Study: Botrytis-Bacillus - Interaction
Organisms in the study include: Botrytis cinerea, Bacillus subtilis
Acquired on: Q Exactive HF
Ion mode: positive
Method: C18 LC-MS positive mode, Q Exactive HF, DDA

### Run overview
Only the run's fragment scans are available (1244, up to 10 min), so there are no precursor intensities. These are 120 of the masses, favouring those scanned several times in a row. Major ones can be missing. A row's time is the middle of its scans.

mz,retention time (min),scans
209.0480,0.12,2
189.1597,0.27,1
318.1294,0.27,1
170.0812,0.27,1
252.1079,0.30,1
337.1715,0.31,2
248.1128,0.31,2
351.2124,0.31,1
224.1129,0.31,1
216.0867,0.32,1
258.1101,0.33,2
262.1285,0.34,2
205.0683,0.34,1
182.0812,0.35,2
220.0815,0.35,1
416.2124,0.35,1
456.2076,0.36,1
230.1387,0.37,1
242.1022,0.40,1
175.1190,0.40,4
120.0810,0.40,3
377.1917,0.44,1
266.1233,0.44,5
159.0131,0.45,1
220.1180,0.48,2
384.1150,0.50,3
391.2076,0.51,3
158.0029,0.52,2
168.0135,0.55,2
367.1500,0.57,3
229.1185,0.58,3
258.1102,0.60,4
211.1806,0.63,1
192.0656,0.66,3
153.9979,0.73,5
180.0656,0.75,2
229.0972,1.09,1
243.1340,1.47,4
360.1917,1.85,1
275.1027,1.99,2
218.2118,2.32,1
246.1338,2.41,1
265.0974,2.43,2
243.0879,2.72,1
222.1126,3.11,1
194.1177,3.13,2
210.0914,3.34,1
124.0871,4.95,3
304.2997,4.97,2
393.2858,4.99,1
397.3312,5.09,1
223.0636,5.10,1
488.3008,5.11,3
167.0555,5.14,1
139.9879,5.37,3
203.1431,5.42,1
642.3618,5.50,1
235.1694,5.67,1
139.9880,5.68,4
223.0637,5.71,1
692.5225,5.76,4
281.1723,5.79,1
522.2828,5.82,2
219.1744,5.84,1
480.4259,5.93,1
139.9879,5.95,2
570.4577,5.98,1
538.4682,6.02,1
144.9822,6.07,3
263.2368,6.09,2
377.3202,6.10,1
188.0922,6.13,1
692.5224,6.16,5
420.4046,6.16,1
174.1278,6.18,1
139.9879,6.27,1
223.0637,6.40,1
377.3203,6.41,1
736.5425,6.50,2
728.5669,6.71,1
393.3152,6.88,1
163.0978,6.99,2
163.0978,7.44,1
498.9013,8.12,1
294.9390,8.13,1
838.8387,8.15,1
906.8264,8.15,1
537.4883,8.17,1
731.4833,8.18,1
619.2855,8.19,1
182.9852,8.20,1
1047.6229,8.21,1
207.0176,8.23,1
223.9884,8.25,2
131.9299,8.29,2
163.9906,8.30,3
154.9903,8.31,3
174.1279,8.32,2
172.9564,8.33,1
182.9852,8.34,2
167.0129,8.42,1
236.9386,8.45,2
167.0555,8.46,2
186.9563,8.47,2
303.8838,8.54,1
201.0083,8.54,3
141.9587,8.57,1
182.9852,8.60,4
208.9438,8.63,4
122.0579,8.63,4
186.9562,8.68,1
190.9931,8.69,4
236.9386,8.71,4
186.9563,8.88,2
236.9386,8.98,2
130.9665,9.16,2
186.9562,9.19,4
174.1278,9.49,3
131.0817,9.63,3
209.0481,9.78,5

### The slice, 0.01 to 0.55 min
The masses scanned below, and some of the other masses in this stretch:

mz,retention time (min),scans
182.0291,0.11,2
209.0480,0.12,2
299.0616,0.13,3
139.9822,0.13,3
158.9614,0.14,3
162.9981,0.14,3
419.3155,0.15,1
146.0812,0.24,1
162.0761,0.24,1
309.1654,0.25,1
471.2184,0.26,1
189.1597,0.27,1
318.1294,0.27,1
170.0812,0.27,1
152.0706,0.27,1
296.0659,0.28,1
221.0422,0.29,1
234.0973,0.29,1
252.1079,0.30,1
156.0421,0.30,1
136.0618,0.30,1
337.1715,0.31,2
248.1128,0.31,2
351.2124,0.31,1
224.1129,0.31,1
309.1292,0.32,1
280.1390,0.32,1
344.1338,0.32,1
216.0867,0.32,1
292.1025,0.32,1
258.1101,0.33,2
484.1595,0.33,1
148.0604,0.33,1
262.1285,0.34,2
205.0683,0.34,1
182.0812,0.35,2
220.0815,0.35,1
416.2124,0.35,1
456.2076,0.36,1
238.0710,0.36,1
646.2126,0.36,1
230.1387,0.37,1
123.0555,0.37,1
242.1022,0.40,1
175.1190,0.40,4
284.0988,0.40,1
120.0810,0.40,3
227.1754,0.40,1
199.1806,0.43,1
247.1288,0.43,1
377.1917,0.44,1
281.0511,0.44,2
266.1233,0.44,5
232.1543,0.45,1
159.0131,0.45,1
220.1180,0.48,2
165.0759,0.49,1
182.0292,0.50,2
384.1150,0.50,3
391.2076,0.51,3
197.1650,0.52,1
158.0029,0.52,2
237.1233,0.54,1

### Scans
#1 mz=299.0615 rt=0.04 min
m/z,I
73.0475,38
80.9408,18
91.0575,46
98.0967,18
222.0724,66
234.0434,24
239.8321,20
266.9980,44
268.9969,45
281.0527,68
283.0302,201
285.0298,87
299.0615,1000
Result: Reads as metal adduct ion. (p = 0.52)

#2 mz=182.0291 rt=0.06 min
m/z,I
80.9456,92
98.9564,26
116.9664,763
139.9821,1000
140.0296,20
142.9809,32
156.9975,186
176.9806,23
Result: Reads as inorganic or metal-containing ion. (p = 0.80)

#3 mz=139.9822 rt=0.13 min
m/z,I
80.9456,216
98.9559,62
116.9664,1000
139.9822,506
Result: Reads as inorganic or metal-containing ion. (p = 0.80)

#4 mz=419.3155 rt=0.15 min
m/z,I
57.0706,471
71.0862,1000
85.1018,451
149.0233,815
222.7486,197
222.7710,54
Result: C26H43O4+; most likely C26H42O4 as [M+H]+. No structure assigned. (p = 0.97). Class: Benzene and substituted derivatives.
Assigned peaks:
- 57.0706 C4H9+
- 71.0862 C5H11+
- 85.1018 C6H13+
- 149.0233 C8H5O3+

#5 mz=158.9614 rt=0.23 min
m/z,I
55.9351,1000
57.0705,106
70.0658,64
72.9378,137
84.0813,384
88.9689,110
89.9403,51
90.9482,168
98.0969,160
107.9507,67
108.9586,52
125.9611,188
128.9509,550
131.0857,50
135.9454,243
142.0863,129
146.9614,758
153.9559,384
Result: Reads as salt cluster ion. (p = 0.96)

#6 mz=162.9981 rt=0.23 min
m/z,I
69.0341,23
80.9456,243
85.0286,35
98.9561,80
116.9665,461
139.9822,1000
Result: Reads as inorganic or metal-containing ion. (p = 0.80)

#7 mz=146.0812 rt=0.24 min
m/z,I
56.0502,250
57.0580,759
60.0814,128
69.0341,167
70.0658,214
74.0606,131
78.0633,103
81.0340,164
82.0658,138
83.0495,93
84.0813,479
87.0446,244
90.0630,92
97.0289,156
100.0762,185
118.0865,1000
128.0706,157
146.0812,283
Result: Best ion formula, uncertain: C6H12NO3+. (p = 0.89).
Assigned peaks:
- 56.0502 C3H6N+
- 60.0814 C3H10N+
- 69.0341 C4H5O+
- 70.0658 C4H8N+
- 74.0606 C3H8NO+
- 81.0340 C5H5O+
- 82.0658 C5H8N+
- 83.0495 C5H7O+
- 84.0813 C5H10N+
- 87.0446 C4H7O2+
- 97.0289 C5H5O2+
- 100.0762 C5H10NO+
- 118.0865 C5H12NO2+
- 128.0706 C6H10NO2+
- 146.0812 C6H12NO3+ (precursor)
Chance of each structure for C6H11NO3 [M+H]+:
- NC1COC2C(O)COC12 0.11
- other 0.89

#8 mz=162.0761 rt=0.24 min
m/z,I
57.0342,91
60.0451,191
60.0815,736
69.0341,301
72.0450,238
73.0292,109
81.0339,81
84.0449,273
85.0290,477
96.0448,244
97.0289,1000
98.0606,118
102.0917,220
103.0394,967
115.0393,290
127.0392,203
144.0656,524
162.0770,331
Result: [M+H-H2O]+ of C6H13NO5; a weak lead is Glucosamine, NC1C(O)OC(CO)C(O)C1O or something close to it. (p = 0.64).
Assigned peaks:
- 57.0342 C3H5O+
- 60.0451 C2H6NO+
- 60.0815 C3H10N+
- 69.0341 C4H5O+
- 72.0450 C3H6NO+
- 73.0292 C3H5O2+
- 81.0339 C5H5O+
- 84.0449 C4H6NO+
- 85.0290 C4H5O2+
- 96.0448 C5H6NO+
- 97.0289 C5H5O2+
- 98.0606 C5H8NO+
- 103.0394 C4H7O3+
- 115.0393 C5H7O3+
- 127.0392 C6H7O3+
- 144.0656 C6H10NO3+
- 162.0770 C6H12NO4+ (precursor)
Chance of each structure for C6H13NO5 [M+H-H2O]+:
- Glucosamine, NC1C(O)OC(CO)C(O)C1O 0.34
- 1-amino-3,4,5,6-tetrahydroxyhexan-2-one, NCC(=O)C(O)C(O)C(O)CO 0.15
- 3-amino-3-deoxy-glucopyranose, NC1C(O)C(O)OC(CO)C1O 0.09
- 2-amino-3,4,5,6-tetrahydroxyhexanal, NC(C=O)C(O)C(O)C(O)CO 0.06
- 4-amino-2-(hydroxymethyl)oxane-2,3,5-triol, NC1C(O)COC(O)(CO)C1O 0.04
- other 0.32

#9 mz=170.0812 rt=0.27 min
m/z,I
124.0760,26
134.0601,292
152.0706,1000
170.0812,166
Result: [M+H]+ of C8H11NO3; probably pyridoxine, Cc1ncc(CO)c(CO)c1O or a near isomer. (p = 0.85). Class: Pyridines and derivatives.
Assigned peaks:
- 134.0601 C8H8NO+
- 152.0706 C8H10NO2+
- 170.0812 C8H12NO3+ (precursor)
Chance of each structure for C8H11NO3 [M+H]+:
- pyridoxine, Cc1ncc(CO)c(CO)c1O 0.46
- other 0.54

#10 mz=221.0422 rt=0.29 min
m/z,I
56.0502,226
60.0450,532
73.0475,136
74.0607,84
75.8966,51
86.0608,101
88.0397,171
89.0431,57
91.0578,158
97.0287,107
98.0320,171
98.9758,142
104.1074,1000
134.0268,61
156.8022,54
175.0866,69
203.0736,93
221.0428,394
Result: Composition C9H10NaO5+; not identified further. Another ion of the same compound would help confirm this.

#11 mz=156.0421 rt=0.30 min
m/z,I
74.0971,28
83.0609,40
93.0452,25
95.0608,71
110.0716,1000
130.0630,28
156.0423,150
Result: Best ion formula, uncertain: C8H7NNaO+. Another ion of the same compound would help confirm this. Some main peaks are unassigned, so the spectrum may be mixed.

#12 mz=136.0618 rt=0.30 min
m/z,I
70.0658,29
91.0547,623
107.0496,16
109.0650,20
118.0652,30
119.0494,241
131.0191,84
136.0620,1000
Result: Composition C5H6N5+; not identified further.

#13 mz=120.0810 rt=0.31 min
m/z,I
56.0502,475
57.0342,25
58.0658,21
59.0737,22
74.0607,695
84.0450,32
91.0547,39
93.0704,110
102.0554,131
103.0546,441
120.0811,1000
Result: Composition C8H10N+; not identified further. (p = 1.00).
Assigned peaks:
- 56.0502 C3H6N+
- 91.0547 C7H7+
- 93.0704 C7H9+
- 103.0546 C8H7+
- 120.0811 C8H10N+ (precursor)

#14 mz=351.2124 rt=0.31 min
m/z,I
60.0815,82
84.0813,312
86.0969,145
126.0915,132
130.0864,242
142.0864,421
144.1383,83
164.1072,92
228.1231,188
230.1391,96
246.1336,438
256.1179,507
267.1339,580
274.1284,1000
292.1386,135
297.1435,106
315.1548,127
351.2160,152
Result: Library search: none. Ranked ion formulas (unconfirmed): C15H31N2O7+ 0.21. Precursor loses C3H9N to 292.1386. Low-mass fragments fit 144.1383 C8H18NO+, 142.0864 C7H12NO2+, 130.0864 C6H12NO2+, 126.0915 C7H12NO+, 86.0969 C5H12N+, 84.0813 C5H10N+. Often a marker: 84.0813 (lysine or pipecolate immonium); isomers are possible.

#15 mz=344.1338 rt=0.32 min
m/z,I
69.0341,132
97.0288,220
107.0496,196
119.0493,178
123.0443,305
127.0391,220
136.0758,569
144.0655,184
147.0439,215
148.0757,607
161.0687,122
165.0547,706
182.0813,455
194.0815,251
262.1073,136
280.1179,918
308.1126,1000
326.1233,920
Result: C15H22NO8+; most likely C15H21NO8 as [M+H]+. No structure assigned. (p = 0.98). Class: Carboxylic acids and derivatives.
Assigned peaks:
- 69.0341 C4H5O+
- 97.0288 C5H5O2+
- 107.0496 C7H7O+
- 119.0493 C8H7O+
- 123.0443 C7H7O2+
- 127.0391 C6H7O3+
- 136.0758 C8H10NO+
- 144.0655 C6H10NO3+
- 147.0439 C9H7O2+
- 148.0757 C9H10NO+
- 165.0547 C9H9O3+
- 182.0813 C9H12NO3+
- 194.0815 C10H12NO3+
- 262.1073 C14H16NO4+
- 280.1179 C14H18NO5+
- 308.1126 C15H18NO6+
- 326.1233 C15H20NO7+
Chance of each structure for C15H21NO8 [M+H]+:
- N-(1-deoxy-fructopyranos-1-yl)-tyrosine betaine, O=C(O)C(Cc1ccc(O)cc1)NCC1(O)OCC(O)C(O)C1O 0.18
- N-Fructosyl tyrosine, O=C(O)C(Cc1ccc(O)cc1)NCC1(O)OC(CO)C(O)C1O 0.17
- O=C(O)C(Cc1ccc(O)cc1)NCC(=O)C(O)C(O)C(O)CO 0.03
- other 0.62

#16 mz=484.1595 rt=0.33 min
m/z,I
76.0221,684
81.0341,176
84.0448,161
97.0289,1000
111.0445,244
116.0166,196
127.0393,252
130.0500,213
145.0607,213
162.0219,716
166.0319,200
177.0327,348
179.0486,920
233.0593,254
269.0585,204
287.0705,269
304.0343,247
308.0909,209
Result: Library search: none. Ranked ion formulas (unconfirmed): C17H30N3O11S+ 0.13. Low-mass fragments fit 145.0607 C5H9N2O3+, 130.0500 C5H8NO3+, 127.0393 C6H7O3+, 111.0445 C6H7O2+, 97.0289 C5H5O2+, 84.0448 C4H6NO+, 81.0341 C5H5O+. Often a marker: 84.0448 (glutamate or glutamine fragment); isomers are possible.

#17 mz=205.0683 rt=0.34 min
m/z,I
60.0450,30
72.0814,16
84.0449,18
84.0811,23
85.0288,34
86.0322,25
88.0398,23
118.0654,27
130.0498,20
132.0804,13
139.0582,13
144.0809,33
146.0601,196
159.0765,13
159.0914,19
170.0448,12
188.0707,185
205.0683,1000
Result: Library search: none. Formula: undetermined. Low-mass fragments fit 159.0765 C6H11N2O3+, 144.0809 C10H10N+, 130.0498 C5H8NO3+, 88.0398 C3H6NO2+, 84.0811 C5H10N+, 84.0449 C4H6NO+.

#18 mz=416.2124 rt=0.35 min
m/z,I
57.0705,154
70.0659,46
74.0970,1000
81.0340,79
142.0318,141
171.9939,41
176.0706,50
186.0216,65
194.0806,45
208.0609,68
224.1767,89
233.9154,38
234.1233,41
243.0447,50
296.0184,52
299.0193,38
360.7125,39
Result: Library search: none. Formula: undetermined. Low-mass fragments fit 81.0340 C5H5O+, 74.0970 C4H12N+.

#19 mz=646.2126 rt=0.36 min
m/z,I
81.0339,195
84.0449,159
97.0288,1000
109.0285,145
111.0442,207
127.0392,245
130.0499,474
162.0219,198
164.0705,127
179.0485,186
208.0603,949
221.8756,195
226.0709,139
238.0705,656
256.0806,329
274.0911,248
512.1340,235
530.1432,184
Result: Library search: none. Formula: undetermined. Low-mass fragments fit 130.0499 C5H8NO3+, 127.0392 C6H7O3+, 111.0442 C6H7O2+, 109.0285 C6H5O2+, 97.0288 C5H5O2+, 84.0449 C4H6NO+, 81.0339 C5H5O+. Often a marker: 84.0449 (glutamate or glutamine fragment); isomers are possible.

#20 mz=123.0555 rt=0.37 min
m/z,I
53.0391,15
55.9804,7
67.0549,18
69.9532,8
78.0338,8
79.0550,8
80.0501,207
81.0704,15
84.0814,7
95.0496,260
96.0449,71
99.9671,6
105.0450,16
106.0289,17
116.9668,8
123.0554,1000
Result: Composition C6H7N2O+; not identified further. (p = 1.00). Class: Pyridines and derivatives.
Assigned peaks:
- 53.0391 C4H5+
- 67.0549 C5H7+
- 80.0501 C5H6N+
- 96.0449 C5H6NO+
- 105.0450 C6H5N2+
- 106.0289 C6H4NO+
- 123.0554 C6H7N2O+ (precursor)

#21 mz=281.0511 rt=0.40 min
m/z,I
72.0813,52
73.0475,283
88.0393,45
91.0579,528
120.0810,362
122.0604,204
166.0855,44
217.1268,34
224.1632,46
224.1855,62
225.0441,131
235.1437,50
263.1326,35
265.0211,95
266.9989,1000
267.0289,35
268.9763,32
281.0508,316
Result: Reads as siloxane background ion. (p = 0.95)

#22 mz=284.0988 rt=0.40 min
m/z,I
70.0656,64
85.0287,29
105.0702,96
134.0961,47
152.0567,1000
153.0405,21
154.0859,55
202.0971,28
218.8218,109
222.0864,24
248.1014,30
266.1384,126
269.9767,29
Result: Best ion formula, uncertain: C10H14N5O5+. (p = 0.52).
Assigned peaks:
- 70.0656 C4H8N+
- 152.0567 C5H6N5O+
- 154.0859 C8H12NO2+
Chance of each structure for C10H13N5O5 [M+H]+:
- Crotonoside, Nc1nc(O)nc2c1ncn2C1OC(CO)C(O)C1O 0.06
- Guanosine, Nc1nc2c(ncn2C2OC(CO)C(O)C2O)c(=O)[nH]1 0.05
- other 0.89

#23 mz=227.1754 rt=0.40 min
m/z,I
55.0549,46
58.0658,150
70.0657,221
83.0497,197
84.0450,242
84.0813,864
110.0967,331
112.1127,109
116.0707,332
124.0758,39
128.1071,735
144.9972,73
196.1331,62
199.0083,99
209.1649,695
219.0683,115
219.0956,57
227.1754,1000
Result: Composition C12H23N2O2+; not identified further. (p = 0.98).
Assigned peaks:
- 55.0549 C4H7+
- 58.0658 C3H8N+
- 70.0657 C4H8N+
- 83.0497 C5H7O+
- 84.0450 C4H6NO+
- 84.0813 C5H10N+
- 110.0967 C7H12N+
- 112.1127 C7H14N+
- 116.0707 C5H10NO2+
- 124.0758 C7H10NO+
- 128.1071 C7H14NO+
- 196.1331 C11H18NO2+
- 209.1649 C12H21N2O+
- 227.1754 C12H23N2O2+ (precursor)

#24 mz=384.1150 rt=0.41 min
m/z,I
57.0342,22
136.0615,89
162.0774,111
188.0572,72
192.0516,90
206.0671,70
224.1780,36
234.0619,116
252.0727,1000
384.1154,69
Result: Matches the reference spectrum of S-N6-succinyladenosine. Formula C14H17N5O8, ion [M+H]+, structure O=C(O)CC(Nc1ncnc2c1ncn2C1OC(CO)C(O)C1O)C(=O)O. Compound class: Nucleosides, nucleotides, and analogues / Purine nucleosides.
Assigned peaks:
- 57.0342 C3H5O+
- 162.0774 C7H8N5+
- 188.0572 C8H6N5O+
- 192.0516 C7H6N5O2+
- 252.0727 C9H10N5O4+ from *n1cnc2c(NC(CC(=O)O)C(=O)O)ncnc21
- 384.1154 C14H18N5O8+ (precursor)

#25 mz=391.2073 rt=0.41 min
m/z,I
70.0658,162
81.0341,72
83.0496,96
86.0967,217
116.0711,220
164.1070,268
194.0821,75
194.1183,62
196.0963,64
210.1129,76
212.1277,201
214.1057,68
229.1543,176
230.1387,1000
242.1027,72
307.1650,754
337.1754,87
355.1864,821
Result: C17H31N2O8+; most likely C17H30N2O8 as [M+H]+. No structure assigned. (p = 0.97). Class: Carboxylic acids and derivatives.
Assigned peaks:
- 70.0658 C4H8N+
- 81.0341 C5H5O+
- 83.0496 C5H7O+
- 86.0967 C5H12N+
- 116.0711 C5H10NO2+
- 164.1070 C10H14NO+
- 194.0821 C10H12NO3+
- 194.1183 C11H16NO2+
- 196.0963 C10H14NO3+
- 210.1129 C11H16NO3+
- 212.1277 C11H18NO3+
- 229.1543 C11H21N2O3+
- 230.1387 C11H20NO4+
- 242.1027 C11H16NO5+
- 307.1650 C16H23N2O4+
- 355.1864 C17H27N2O6+
Chance of each structure for C17H30N2O8 [M+H]+:
- CC(C)CC(NCC(=O)C(O)C(O)C(O)CO)C(=O)N1CCCC1C(=O)O (in silico) 0.15
- other 0.85

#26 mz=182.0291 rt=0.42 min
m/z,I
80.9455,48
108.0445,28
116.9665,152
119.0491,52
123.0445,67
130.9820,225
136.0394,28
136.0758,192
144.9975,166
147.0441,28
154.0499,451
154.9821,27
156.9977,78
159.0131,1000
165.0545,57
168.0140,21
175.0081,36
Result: Reads as inorganic or metal-containing ion. This scan alone may not settle the call. (p = 0.78)

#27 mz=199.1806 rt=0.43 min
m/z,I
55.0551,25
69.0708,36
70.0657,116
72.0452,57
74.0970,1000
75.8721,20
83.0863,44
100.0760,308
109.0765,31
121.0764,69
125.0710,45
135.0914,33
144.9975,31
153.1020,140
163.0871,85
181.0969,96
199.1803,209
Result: C11H23N2O+; most likely C11H22N2O as [M+H]+. No structure assigned. (p = 0.92). Class: Organic carbonic acids and derivatives.
Assigned peaks:
- 70.0657 C4H8N+
- 72.0452 C3H6NO+
- 74.0970 C4H12N+
- 83.0863 C6H11+
- 100.0760 C5H10NO+
- 199.1803 C11H23N2O+ (precursor)
Chance of each structure for C11H22N2O [M+H]+:
- 3-cyclohexyl-1,1-diethylurea, CCN(CC)C(=O)NC1CCCCC1 0.20
- other 0.80

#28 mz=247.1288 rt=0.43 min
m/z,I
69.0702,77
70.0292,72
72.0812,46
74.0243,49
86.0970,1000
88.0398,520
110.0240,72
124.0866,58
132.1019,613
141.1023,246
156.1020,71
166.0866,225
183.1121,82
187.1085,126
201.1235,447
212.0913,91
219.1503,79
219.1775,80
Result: C10H19N2O5+; most likely C10H18N2O5 as [M+H]+. No structure assigned. (p = 0.94).
Assigned peaks:
- 69.0702 C5H9+
- 70.0292 C3H4NO+
- 72.0812 C4H10N+
- 74.0243 C2H4NO2+
- 86.0970 C5H12N+
- 88.0398 C3H6NO2+
- 110.0240 C5H4NO2+
- 132.1019 C6H14NO2+
- 141.1023 C7H13N2O+
- 156.1020 C8H14NO2+
- 166.0866 C9H12NO2+
- 187.1085 C8H15N2O3+
- 201.1235 C9H17N2O3+
- 212.0913 C10H14NO4+
Chance of each structure for C10H18N2O5 [M+H]+:
- beta-Aspartylleucine, CC(C)CC(NC(=O)CC(N)C(=O)O)C(=O)O 0.43
- Asp-Ile, CCC(C)C(NC(=O)C(N)CC(=O)O)C(=O)O 0.03
- other 0.54

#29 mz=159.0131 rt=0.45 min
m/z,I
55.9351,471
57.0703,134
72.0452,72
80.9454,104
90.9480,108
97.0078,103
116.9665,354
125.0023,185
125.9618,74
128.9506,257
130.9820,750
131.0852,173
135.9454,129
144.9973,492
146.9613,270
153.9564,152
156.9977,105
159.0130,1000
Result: Reads as inorganic or metal-containing ion. (p = 0.80)

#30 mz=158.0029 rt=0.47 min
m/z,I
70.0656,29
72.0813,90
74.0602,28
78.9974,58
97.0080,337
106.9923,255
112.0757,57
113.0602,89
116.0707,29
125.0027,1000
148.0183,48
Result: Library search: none. Formula: undetermined.

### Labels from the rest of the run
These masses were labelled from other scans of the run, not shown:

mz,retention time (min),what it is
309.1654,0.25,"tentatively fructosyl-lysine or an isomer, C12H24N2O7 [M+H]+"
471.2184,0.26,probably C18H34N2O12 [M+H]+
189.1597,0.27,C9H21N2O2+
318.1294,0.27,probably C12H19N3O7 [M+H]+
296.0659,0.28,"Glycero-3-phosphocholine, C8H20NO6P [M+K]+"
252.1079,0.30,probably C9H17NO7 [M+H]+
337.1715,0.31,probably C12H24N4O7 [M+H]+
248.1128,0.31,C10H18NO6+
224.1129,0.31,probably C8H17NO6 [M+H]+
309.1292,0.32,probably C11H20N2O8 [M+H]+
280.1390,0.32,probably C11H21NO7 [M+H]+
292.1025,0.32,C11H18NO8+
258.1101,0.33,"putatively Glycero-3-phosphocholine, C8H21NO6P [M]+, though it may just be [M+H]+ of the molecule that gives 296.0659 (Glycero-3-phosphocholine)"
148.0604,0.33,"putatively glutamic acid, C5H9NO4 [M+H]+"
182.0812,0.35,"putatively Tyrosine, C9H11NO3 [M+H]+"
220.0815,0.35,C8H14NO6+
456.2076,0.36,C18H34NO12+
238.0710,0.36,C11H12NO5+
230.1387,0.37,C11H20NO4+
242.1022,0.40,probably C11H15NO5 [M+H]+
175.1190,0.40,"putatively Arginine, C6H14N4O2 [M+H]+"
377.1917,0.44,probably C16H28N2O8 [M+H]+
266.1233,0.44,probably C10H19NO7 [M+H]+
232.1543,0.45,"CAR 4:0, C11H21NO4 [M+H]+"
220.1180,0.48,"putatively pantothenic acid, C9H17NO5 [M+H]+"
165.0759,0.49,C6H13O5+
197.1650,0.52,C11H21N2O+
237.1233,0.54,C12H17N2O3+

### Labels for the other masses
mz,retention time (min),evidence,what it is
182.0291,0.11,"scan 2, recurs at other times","probably an inorganic or metal-containing ion (perhaps background, or a peak's tail)"
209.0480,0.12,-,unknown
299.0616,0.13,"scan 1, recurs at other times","probably a metal adduct ion (perhaps background, or a peak's tail)"
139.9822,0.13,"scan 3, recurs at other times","probably an inorganic or metal-containing ion (perhaps background, or a peak's tail)"
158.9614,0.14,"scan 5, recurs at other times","probably a salt cluster ion (perhaps background, or a peak's tail)"
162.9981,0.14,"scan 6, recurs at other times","probably an inorganic or metal-containing ion (perhaps background, or a peak's tail)"
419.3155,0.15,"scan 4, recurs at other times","probably C26H42O4 [M+H]+ (perhaps background, or a peak's tail)"
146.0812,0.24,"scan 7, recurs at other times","tentatively C6H12NO3+ (perhaps background, or a peak's tail)"
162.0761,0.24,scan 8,"tentatively Glucosamine or an isomer, C6H13NO5 [M+H-H2O]+"
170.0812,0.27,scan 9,"likely pyridoxine or an isomer, C8H11NO3 [M+H]+"
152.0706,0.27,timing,probably [M+H-H2O]+ of the molecule that gives 170.0812 (likely pyridoxine or an isomer)
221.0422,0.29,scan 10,probably C9H10NaO5+
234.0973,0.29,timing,probably [M+H-H2O]+ of the molecule that gives 252.1079 (C9H17NO7)
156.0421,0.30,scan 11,tentatively C8H7NNaO+ (the spectrum may be mixed)
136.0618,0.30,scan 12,probably C5H6N5+
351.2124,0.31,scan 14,unknown
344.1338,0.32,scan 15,probably C15H21NO8 [M+H]+
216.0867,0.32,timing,probably [M+H-2H2O]+ of the molecule that gives 252.1079 (C9H17NO7)
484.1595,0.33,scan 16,unknown
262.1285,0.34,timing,probably [M+H-H2O]+ of the molecule that gives 280.1390 (C11H21NO7)
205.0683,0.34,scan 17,unknown
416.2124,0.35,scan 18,unknown
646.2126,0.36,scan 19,unknown
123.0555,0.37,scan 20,C6H7N2O+
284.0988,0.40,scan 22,tentatively C10H14N5O5+
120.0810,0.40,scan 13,C8H10N+
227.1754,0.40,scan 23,C12H23N2O2+
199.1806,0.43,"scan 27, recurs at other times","probably C11H22N2O [M+H]+ (perhaps background, or a peak's tail)"
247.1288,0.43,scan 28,probably C10H18N2O5 [M+H]+
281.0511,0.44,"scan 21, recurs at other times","probably a siloxane background ion (perhaps background, or a peak's tail)"
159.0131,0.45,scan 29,probably an inorganic or metal-containing ion
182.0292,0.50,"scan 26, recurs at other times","probably an inorganic or metal-containing ion (perhaps background, or a peak's tail)"
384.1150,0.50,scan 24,"putatively S-N6-succinyladenosine, C14H17N5O8 [M+H]+"
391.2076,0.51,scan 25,probably C17H30N2O8 [M+H]+
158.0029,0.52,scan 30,unknown

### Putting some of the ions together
- At 0.27 min, 2 masses probably come from one molecule, likely pyridoxine or an isomer (C8H11NO3): 170.0812 [M+H]+ and 152.0706 [M+H-H2O]+.
- At 0.30 min, 3 masses probably come from one molecule, C9H17NO7: 252.1079 [M+H]+, 234.0973 [M+H-H2O]+ and 216.0867 [M+H-2H2O]+.
- At 0.32 min, 2 masses probably come from one molecule, C11H21NO7: 280.1390 [M+H]+ and 262.1285 [M+H-H2O]+.